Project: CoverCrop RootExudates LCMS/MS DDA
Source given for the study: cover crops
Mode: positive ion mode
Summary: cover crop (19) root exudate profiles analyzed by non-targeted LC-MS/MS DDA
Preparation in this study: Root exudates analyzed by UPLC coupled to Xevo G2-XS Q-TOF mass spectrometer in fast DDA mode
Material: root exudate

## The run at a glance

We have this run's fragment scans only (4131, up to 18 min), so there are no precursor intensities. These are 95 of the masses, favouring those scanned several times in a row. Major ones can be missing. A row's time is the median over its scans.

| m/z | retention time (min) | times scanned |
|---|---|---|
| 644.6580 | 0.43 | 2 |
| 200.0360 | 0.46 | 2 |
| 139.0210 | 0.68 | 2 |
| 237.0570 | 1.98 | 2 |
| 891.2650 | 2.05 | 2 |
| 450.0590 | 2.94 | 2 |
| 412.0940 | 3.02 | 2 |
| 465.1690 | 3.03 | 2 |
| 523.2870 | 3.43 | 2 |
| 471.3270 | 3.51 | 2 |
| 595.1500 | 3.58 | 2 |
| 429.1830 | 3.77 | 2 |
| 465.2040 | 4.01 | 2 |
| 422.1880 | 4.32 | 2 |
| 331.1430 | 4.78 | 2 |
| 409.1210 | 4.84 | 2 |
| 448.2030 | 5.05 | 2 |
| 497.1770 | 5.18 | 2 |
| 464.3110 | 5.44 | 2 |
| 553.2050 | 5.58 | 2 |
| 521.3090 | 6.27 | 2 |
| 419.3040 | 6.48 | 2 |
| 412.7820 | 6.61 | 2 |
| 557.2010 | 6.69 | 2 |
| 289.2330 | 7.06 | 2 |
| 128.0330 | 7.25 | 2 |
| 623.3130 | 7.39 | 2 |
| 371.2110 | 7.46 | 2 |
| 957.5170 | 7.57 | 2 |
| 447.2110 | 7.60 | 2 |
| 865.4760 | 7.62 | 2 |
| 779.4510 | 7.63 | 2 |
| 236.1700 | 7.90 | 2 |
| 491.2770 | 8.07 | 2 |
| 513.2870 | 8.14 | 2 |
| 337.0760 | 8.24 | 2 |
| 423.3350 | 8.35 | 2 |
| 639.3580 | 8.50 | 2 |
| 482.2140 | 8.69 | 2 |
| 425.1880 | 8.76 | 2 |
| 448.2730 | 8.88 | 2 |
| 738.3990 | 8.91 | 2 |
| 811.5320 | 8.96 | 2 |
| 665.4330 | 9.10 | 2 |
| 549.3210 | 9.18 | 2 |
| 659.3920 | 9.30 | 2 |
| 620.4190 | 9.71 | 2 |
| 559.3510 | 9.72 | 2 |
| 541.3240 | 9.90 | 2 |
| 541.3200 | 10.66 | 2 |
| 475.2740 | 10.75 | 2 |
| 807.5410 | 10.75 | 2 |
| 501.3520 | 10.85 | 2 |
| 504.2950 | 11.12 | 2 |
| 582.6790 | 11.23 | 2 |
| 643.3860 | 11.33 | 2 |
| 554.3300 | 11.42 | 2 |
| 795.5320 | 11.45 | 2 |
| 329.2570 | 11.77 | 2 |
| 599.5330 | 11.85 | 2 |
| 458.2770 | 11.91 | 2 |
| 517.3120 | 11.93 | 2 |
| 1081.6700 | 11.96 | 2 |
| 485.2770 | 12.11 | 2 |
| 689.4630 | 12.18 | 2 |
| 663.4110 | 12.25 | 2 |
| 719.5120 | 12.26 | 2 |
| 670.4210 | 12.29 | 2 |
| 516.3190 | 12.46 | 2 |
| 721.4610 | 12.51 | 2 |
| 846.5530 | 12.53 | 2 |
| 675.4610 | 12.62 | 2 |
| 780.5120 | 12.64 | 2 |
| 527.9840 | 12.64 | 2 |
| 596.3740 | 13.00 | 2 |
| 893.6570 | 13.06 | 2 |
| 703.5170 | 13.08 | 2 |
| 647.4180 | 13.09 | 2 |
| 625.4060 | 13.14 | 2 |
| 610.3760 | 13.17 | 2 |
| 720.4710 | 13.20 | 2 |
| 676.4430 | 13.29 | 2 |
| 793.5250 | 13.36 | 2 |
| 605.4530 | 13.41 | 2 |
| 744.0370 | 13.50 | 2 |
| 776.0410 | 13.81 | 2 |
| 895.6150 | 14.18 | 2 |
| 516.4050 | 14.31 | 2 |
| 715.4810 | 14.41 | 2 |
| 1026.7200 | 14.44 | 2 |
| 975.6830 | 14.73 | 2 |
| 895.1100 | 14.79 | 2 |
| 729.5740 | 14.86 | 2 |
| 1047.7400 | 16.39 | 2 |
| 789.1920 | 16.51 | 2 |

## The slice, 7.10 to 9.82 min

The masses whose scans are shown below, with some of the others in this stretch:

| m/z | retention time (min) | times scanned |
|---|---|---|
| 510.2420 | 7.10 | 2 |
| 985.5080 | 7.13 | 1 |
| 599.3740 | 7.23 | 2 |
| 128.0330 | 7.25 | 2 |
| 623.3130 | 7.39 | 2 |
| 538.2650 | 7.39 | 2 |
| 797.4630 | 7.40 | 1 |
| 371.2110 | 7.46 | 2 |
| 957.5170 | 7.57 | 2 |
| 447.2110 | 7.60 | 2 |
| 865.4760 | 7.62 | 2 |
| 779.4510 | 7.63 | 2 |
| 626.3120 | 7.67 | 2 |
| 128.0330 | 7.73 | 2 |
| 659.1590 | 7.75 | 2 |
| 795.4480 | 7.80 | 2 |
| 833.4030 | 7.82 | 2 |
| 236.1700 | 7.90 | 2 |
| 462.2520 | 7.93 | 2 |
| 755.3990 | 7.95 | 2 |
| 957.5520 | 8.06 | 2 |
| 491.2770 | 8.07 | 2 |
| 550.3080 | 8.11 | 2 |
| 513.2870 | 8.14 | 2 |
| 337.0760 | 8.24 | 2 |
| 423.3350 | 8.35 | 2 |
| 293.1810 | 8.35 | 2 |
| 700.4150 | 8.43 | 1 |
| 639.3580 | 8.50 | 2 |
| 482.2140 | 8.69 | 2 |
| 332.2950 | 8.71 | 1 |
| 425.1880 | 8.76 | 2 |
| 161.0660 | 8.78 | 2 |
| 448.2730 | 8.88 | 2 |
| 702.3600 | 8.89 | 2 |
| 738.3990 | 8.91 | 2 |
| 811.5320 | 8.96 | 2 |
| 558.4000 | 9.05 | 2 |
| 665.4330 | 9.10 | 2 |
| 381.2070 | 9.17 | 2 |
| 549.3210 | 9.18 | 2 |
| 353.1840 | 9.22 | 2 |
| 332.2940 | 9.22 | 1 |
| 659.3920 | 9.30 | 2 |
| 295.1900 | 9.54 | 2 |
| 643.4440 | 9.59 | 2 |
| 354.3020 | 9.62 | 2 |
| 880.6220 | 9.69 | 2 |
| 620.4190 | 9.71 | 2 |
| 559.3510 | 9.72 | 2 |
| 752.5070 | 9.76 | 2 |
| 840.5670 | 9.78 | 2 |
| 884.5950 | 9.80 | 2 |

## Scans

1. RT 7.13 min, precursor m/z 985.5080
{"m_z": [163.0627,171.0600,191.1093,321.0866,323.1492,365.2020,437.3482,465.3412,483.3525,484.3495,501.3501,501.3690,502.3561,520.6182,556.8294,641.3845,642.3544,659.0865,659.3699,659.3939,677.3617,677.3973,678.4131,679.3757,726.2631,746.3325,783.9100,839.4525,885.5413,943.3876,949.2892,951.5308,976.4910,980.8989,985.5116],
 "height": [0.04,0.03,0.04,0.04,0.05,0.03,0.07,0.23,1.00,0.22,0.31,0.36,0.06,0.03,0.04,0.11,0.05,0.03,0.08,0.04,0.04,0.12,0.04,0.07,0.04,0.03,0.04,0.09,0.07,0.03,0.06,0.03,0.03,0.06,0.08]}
Tentative composition C49H77O20+. (p = 0.57).
Annotated peaks: 323.1492 C17H23O6+; 437.3482 C23H49O7+; 465.3412 C24H49O8+; 483.3525 C24H51O9+; 501.3501 C38H45+; 501.3690 C35H49O2+; 641.3845 C34H57O11+; 659.3699 C33H55O13+; 677.3617 C29H57O17+; 677.3973 C30H61O16+; 679.3757 C29H59O17+; 839.4525 C47H67O13+; 985.5116 C49H77O20+ (precursor)

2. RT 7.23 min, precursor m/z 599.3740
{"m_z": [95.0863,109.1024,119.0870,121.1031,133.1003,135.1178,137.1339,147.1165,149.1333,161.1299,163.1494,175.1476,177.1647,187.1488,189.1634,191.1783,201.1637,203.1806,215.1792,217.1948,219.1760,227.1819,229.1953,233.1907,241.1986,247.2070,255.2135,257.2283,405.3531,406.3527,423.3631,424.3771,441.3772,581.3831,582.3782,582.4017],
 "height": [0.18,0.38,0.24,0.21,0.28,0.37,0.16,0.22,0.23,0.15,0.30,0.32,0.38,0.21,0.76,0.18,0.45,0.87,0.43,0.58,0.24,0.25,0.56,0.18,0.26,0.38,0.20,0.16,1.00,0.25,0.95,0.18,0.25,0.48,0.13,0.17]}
Tentative composition C36H55O5S+. (p = 0.56).
Annotated peaks: 95.0863 C7H11+; 109.1024 C8H13+; 119.0870 C9H11+; 133.1003 C10H13+; 135.1178 C10H15+; 137.1339 C10H17+; 147.1165 C11H15+; 149.1333 C11H17+; 163.1494 C12H19+; 175.1476 C13H19+; 177.1647 C13H21+; 187.1488 C14H19+; 189.1634 C14H21+; 191.1783 C14H23+; 201.1637 C15H21+; 203.1806 C15H23+; 215.1792 C16H23+; 217.1948 C16H25+; 227.1819 C14H27S+; 229.1953 C17H25+; 233.1907 C16H25O+; 241.1986 C15H29S+; 255.2135 C16H31S+

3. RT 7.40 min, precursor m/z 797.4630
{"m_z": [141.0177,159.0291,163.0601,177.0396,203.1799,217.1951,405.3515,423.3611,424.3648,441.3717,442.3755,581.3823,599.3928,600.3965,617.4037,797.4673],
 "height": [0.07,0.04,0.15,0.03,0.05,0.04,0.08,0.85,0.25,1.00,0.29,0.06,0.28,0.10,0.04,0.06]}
[M+H]+ of C42H68O14; a weak lead is Soyasaponin III, CC1(C)CC(O)C2(C)CCC3(C)C(=CCC4C5(C)CCC(OC6OC(C(=O)O)C(O)C(O)C6OC6OC(CO)C(O)C(O)C6O)C(C)(CO)C5CCC43C)C2C1 or something close to it. (p = 0.66). Class: Prenol lipids.
Annotated peaks: 141.0177 C6H5O4+; 163.0601 C6H11O5+; 203.1799 C15H23+; 217.1951 C16H25+; 405.3515 C30H45+; 423.3611 C30H47O+; 441.3717 C30H49O2+; 599.3928 C36H55O7+; 797.4673 C42H69O14+ (precursor)

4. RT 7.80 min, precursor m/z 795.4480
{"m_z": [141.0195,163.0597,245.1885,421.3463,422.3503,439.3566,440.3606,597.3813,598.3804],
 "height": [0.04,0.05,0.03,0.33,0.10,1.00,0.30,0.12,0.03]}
[M+H]+ of C42H66O14; probably CC1(C)CC(=O)C2(C)CCC3(C)C(=CCC4C5(C)CCC(OC6OC(C(=O)O)C(O)C(O)C6OC6OC(CO)C(O)C(O)C6O)C(C)(CO)C5CCC43C)C2C1 or a near isomer. (p = 0.79).
Annotated peaks: 141.0195 C6H5O4+; 163.0597 C6H11O5+; 421.3463 C30H45O+; 439.3566 C30H47O2+

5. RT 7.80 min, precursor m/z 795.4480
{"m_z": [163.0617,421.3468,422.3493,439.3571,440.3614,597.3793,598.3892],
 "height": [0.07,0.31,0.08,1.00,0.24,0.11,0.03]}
[M+H]+ of C42H66O14; probably CC1(C)CC(=O)C2(C)CCC3(C)C(=CCC4C5(C)CCC(OC6OC(C(=O)O)C(O)C(O)C6OC6OC(CO)C(O)C(O)C6O)C(C)(CO)C5CCC43C)C2C1 or a near isomer. (p = 0.79).
Annotated peaks: 163.0617 C6H11O5+; 421.3468 C30H45O+; 439.3571 C30H47O2+

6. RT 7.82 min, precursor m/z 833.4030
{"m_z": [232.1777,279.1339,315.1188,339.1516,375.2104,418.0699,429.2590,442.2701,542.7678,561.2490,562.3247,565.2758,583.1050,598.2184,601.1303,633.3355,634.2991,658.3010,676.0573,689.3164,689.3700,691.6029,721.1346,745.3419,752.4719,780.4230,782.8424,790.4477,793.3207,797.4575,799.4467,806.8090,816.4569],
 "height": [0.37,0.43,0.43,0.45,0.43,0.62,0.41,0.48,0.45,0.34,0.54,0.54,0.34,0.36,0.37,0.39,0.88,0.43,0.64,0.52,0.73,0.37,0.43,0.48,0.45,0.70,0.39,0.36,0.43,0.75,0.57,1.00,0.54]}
Elutes with scan 4, and together they fit one molecule, C42H66O14, as [M+H]+ there and [M+K]+ here. So this ion is probably C42H66KO14+.
Annotated peaks: 279.1339 C14H24KO3+; 339.1516 C23H24K+; 565.2758 C28H46KO9+; 633.3355 C33H54KO9+; 689.3164 C31H54KO14+; 745.3419 C41H54KO10+

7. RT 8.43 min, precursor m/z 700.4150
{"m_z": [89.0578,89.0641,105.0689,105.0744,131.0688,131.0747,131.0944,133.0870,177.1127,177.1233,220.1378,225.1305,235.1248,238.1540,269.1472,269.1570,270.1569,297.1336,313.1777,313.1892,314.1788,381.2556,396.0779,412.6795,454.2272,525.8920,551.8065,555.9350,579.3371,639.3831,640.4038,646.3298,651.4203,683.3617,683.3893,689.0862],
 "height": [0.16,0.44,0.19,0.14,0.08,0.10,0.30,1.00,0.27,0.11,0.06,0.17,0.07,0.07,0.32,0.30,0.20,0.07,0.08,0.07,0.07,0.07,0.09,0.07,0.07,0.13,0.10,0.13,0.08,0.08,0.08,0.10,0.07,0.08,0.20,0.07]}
Tentative composition C32H62NO15+. The call may need more than this one scan. (p = 0.57).
Annotated peaks: 105.0689 C8H9+; 131.0688 C6H11O3+; 133.0870 C6H13O3+; 177.1127 C8H17O4+; 269.1570 C11H25O7+; 270.1569 C10H24NO7+; 297.1336 C15H21O6+; 313.1777 C20H25O3+; 314.1788 C12H28NO8+; 381.2556 C29H33+; 454.2272 C19H36NO11+; 579.3371 C28H51O12+; 683.3893 C32H59O15+ (NH3 lost)

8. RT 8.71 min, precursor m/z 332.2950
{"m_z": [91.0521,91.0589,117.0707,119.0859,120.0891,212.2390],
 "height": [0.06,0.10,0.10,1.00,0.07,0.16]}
Tentative composition C22H38NO+. (p = 0.57).
Candidates for C22H37NO [M+H]+, with the chance of each: CCCCCC(C)N(Cc1ccc(C)c(C)c1)C(=O)CC(C)(C)C, p=0.09; N-[(3,4-dimethylphenyl)methyl]-N-nonan-5-ylbutanamide, CCCCC(CCCC)N(Cc1ccc(C)c(C)c1)C(=O)CCC, p=0.08; CCCC(CCC)N(Cc1ccc(C)c(C)c1)C(=O)CC(C)(C)C, p=0.03; something else, p=0.80
Annotated peaks: 117.0707 C9H9+; 119.0859 C9H11+; 212.2390 C14H30N+

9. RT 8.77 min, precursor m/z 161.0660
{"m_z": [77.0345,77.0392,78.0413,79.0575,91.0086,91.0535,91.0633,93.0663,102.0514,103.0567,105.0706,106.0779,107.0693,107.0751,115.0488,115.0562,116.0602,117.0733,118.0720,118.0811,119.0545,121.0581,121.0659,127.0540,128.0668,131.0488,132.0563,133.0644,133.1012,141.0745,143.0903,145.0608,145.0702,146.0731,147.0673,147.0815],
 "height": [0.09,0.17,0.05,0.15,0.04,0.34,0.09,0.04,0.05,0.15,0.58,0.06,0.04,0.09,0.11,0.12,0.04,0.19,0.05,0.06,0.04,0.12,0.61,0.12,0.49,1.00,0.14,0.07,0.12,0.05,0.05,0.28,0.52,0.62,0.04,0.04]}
Tentative composition C4H9N4O3+. This ion alone may not settle the call. Some main peaks are unassigned, so the spectrum may be mixed.

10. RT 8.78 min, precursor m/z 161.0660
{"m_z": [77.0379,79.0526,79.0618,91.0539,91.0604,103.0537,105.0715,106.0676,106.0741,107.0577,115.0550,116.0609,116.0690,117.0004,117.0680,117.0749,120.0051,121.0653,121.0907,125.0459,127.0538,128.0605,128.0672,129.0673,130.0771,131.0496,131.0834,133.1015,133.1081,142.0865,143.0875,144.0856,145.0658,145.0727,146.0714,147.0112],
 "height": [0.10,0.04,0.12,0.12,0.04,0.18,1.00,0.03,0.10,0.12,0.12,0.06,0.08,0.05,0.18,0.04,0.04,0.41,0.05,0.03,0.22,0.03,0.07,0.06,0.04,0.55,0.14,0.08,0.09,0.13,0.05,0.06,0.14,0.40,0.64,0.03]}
Tentative composition C4H9N4O3+. This ion alone may not settle the call. Some main peaks are unassigned, so the spectrum may be mixed.

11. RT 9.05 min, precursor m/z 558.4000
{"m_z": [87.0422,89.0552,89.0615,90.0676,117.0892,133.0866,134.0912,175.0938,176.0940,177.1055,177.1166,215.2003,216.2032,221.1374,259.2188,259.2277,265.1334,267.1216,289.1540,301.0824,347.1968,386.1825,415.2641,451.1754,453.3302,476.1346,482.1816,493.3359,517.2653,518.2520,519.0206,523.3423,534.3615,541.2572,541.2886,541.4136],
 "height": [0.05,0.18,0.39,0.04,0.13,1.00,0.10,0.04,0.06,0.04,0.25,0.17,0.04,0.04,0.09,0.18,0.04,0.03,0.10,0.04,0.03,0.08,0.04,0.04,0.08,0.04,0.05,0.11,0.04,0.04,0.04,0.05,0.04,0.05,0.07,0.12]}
Tentative composition C30H56NO8+. (p = 0.68).
Annotated peaks: 215.2003 C13H27O2+; 259.2277 C15H31O3+

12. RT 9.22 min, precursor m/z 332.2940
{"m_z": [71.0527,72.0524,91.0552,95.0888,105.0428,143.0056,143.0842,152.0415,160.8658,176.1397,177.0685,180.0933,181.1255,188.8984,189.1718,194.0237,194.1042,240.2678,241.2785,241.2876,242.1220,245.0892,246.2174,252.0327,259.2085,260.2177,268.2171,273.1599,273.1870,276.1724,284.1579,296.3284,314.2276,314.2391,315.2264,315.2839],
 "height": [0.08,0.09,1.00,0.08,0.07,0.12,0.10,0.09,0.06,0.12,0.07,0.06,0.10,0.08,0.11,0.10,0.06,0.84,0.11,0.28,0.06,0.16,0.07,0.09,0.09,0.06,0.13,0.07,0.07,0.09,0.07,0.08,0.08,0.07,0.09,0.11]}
Tentative composition C22H38NO+. The call may need more than this one scan. (p = 0.51).
Annotated peaks: 91.0552 C7H7+; 143.0842 C11H11+; 240.2678 C16H34N+ (C6H4O lost)

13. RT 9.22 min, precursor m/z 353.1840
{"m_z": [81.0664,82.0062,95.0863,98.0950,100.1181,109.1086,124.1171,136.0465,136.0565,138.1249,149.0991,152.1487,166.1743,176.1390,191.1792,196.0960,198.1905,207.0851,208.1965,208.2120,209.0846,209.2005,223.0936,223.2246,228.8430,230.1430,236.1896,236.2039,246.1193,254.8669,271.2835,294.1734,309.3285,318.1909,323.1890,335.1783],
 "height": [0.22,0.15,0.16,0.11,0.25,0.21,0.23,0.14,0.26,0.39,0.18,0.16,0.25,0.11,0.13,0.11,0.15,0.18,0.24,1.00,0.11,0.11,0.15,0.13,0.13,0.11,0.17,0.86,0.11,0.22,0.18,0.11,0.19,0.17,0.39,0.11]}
Tentative composition C21H25N2O3+. This scan alone may not settle the call.

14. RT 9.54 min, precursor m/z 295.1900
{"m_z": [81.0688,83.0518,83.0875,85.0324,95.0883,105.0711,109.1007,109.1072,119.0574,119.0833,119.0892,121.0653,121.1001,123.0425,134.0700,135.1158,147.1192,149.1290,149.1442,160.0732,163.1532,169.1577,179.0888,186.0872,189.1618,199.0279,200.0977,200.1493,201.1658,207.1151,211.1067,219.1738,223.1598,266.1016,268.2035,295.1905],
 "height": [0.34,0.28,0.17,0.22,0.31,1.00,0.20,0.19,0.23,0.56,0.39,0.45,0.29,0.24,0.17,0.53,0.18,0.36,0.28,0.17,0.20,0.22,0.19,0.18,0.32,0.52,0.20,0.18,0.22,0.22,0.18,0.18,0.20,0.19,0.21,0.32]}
Tentative composition C17H27O4+.

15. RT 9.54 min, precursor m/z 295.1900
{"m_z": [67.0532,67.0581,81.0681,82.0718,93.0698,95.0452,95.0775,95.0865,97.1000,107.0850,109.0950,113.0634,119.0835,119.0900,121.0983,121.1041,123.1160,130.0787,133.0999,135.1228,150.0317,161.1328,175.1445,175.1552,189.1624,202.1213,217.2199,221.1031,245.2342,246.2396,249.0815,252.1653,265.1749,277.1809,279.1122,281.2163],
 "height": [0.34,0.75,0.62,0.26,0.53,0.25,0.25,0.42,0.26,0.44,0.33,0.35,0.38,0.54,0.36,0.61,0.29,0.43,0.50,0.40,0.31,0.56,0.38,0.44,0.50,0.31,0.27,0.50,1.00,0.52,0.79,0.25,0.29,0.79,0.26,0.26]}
Tentative composition C17H27O4+.

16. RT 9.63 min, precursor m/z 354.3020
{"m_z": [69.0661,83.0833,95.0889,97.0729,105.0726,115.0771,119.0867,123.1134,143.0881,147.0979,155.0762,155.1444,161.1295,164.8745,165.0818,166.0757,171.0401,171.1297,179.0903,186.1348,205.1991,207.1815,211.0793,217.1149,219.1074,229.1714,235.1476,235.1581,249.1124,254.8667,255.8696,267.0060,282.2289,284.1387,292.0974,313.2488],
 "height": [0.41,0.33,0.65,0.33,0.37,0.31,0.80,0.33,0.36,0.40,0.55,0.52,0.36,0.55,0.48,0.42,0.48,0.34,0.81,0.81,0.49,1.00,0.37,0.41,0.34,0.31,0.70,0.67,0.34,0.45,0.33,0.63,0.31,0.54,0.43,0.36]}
Tentative composition C21H40NO3+. This scan alone may not settle the call.

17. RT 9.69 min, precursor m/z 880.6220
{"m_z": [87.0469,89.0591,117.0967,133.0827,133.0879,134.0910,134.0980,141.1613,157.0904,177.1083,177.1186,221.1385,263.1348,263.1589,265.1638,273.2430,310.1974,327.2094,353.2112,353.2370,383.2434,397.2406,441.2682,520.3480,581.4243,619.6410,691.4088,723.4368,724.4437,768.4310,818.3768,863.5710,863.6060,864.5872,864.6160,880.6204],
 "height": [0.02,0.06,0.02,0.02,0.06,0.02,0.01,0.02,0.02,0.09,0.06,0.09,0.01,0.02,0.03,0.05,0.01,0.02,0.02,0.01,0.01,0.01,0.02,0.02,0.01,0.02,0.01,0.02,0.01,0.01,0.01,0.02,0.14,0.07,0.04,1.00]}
Ion formula C42H90NO17+; adduct and structure open. This scan alone may not settle the call.

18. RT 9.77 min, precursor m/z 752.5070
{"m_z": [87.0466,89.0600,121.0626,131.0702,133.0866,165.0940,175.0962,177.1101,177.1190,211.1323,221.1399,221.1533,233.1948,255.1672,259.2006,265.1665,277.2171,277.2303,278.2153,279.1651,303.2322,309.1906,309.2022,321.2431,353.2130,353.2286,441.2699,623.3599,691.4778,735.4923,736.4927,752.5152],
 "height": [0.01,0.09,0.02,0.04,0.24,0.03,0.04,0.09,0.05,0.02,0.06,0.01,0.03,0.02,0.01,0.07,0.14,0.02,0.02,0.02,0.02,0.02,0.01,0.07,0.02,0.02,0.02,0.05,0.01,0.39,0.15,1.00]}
[M+NH4]+ of C38H70O13; a weak lead is CC(C)(C)CC(C)(C)c1ccc(OCCOCCOCCOCCOCCOCCOCCOCCOCCOCCOCCOCCO)cc1 or something close to it. (p = 0.51).
Candidates for C38H70O13 [M+NH4]+, with the chance of each: CC(C)(C)CC(C)(C)c1ccc(OCCOCCOCCOCCOCCOCCOCCOCCOCCOCCOCCOCCO)cc1, p=0.27; CCCCCCCCc1ccc(OCCOCCOCCOCCOCCOCCOCCOCCOCCOCCOCCOCCO)cc1, p=0.08; something else, p=0.65
Annotated peaks: 89.0600 C4H9O2+; 131.0702 C6H11O3+; 133.0866 C6H13O3+; 175.0962 C8H15O4+; 211.1323 C12H19O3+; 221.1399 C10H21O5+; 265.1665 C12H25O6+; 277.2171 C18H29O2+; 303.2322 C20H31O2+; 309.1906 C14H29O7+; 321.2431 C20H33O3+; 353.2130 C23H29O3+; 353.2286 C27H29+; 441.2699 C20H41O10+; 623.3599 C30H55O13+; 735.4923 C38H71O13+ (NH3 lost); 752.5152 C38H74NO13+ (precursor)

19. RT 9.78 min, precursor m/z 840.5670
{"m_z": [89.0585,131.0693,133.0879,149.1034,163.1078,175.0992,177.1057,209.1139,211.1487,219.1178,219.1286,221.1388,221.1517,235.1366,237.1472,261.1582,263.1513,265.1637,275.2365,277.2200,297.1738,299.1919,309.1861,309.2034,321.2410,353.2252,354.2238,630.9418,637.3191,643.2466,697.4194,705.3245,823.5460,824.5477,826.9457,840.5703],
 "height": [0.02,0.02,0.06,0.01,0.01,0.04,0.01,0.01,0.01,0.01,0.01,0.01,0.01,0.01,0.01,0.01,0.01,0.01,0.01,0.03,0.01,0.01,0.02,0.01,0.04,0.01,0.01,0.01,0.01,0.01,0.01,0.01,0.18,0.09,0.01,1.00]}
Tentative composition C42H82NO15+. This scan alone may not settle the call. (p = 0.82).
Annotated peaks: 89.0585 C4H9O2+; 131.0693 C6H11O3+; 211.1487 C16H19+; 219.1178 C17H15+; 221.1388 C10H21O5+; 221.1517 C14H21O2+; 237.1472 C14H21O3+; 265.1637 C12H25O6+; 275.2365 C19H31O+; 309.1861 C21H25O2+; 321.2410 C20H33O3+; 353.2252 C27H29+; 823.5460 C42H79O15+ (NH3 lost); 840.5703 C42H82NO15+ (precursor)

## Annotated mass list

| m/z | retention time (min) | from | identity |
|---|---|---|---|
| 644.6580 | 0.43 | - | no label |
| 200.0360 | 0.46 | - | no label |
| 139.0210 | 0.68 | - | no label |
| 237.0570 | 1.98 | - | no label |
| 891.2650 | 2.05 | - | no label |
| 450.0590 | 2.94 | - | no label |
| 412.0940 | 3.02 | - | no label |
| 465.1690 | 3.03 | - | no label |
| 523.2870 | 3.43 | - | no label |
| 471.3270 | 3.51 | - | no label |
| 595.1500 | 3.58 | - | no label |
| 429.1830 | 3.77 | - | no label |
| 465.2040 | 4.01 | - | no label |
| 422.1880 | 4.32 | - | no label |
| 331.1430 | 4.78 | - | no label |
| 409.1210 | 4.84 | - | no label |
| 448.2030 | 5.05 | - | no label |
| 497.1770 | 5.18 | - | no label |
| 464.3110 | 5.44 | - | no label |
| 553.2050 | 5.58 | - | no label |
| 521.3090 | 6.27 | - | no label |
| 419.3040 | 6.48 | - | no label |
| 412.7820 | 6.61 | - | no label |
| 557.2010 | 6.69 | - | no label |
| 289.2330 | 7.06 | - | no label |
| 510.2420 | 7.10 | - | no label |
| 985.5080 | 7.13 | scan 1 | tentatively C49H77O20+ |
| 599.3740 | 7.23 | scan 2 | tentatively C36H55O5S+ |
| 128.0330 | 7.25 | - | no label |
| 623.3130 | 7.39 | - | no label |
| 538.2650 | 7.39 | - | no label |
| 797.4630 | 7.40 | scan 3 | tentatively Soyasaponin III or an isomer, C42H68O14 [M+H]+ |
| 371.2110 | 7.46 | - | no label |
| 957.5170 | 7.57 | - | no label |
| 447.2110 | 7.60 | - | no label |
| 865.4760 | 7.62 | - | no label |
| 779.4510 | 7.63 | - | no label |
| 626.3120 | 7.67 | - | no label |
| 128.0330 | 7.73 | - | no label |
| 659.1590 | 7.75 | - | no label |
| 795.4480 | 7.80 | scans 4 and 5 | likely CC1(C)CC(=O)C2(C)CCC3(C)C(=CCC4C5(C)CCC(OC6OC(C(=O)O)C(O)C(O)C6OC6OC(CO)C(O)C(O)C6O)C(C)(CO)C5CCC43C)C2C1 or an isomer, C42H66O14 [M+H]+ |
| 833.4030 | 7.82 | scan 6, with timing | probably [M+K]+ of the molecule that gives 795.4480 (C42H66O14) |
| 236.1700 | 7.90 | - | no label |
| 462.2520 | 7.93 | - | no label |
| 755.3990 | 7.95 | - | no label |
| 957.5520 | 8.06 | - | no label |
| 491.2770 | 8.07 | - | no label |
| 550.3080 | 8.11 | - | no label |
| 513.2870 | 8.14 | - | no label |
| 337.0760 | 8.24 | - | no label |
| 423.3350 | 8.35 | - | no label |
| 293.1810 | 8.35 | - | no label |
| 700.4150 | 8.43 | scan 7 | tentatively C32H62NO15+ |
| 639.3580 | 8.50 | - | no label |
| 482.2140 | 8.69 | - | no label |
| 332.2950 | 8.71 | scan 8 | tentatively C22H38NO+ |
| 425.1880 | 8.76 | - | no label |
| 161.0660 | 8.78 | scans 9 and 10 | tentatively C4H9N4O3+ (the spectrum may be mixed) |
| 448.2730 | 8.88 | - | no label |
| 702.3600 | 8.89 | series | likely a PEG-type polymer or detergent, in a series with steps of C2H4O |
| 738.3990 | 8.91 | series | likely a PEG-type polymer or detergent, in a series with steps of C2H4O |
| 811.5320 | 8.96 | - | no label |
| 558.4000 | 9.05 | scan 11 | tentatively C30H56NO8+ |
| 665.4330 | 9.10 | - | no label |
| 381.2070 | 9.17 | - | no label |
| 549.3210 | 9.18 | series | likely a PEG-type polymer or detergent, in a series with steps of C2H4O |
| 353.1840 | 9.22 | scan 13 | tentatively C21H25N2O3+ |
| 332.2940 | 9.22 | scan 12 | tentatively C22H38NO+ |
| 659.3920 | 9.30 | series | likely a PEG-type polymer or detergent, in a series with steps of C2H4O |
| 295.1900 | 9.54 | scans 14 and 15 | tentatively C17H27O4+ |
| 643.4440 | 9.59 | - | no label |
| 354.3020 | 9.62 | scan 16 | tentatively C21H40NO3+ |
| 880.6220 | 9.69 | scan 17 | probably C42H90NO17+ |
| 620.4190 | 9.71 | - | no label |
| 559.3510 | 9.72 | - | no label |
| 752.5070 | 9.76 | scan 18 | tentatively CC(C)(C)CC(C)(C)c1ccc(OCCOCCOCCOCCOCCOCCOCCOCCOCCOCCOCCOCCO)cc1 or an isomer, C38H70O13 [M+NH4]+, usually a lab contaminant |
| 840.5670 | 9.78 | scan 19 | tentatively C42H82NO15+ |
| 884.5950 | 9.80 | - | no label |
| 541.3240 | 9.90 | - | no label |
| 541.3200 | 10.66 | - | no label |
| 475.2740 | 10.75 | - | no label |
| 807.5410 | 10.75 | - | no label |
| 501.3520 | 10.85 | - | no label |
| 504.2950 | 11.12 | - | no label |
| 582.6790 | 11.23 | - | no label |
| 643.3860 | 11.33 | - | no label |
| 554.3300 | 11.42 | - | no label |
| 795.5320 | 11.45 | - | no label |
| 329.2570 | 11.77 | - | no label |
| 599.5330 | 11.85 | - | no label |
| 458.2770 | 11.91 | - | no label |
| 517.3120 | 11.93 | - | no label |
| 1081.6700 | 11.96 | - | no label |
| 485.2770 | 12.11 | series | likely a PEG-type polymer or detergent, in a series with steps of C2H4O |
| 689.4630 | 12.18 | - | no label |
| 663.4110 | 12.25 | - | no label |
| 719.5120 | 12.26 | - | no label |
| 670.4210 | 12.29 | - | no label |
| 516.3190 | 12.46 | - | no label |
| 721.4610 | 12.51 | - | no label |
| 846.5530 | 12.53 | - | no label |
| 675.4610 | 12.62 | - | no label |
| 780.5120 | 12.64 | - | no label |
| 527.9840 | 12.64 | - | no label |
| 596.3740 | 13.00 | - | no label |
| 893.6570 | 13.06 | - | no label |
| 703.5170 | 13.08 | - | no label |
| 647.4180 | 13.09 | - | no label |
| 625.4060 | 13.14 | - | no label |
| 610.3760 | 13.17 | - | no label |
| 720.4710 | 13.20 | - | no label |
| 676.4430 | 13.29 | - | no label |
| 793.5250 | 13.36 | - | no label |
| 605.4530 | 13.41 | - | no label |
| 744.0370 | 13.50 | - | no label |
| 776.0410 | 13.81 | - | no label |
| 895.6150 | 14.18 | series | likely a PEG-type polymer or detergent, in a series with steps of C2H4O |
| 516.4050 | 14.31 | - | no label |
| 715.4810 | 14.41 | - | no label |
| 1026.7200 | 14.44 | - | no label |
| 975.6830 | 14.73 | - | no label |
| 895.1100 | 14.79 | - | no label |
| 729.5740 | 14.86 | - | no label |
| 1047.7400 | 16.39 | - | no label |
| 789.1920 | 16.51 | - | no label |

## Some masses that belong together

- At 7.80 min, 2 masses probably come from one molecule, likely CC1(C)CC(=O)C2(C)CCC3(C)C(=CCC4C5(C)CCC(OC6OC(C(=O)O)C(O)C(O)C6OC6OC(CO)C(O)C(O)C6O)C(C)(CO)C5CCC43C)C2C1 or an isomer (C42H66O14): 795.4480 [M+H]+ and 833.4030 [M+K]+.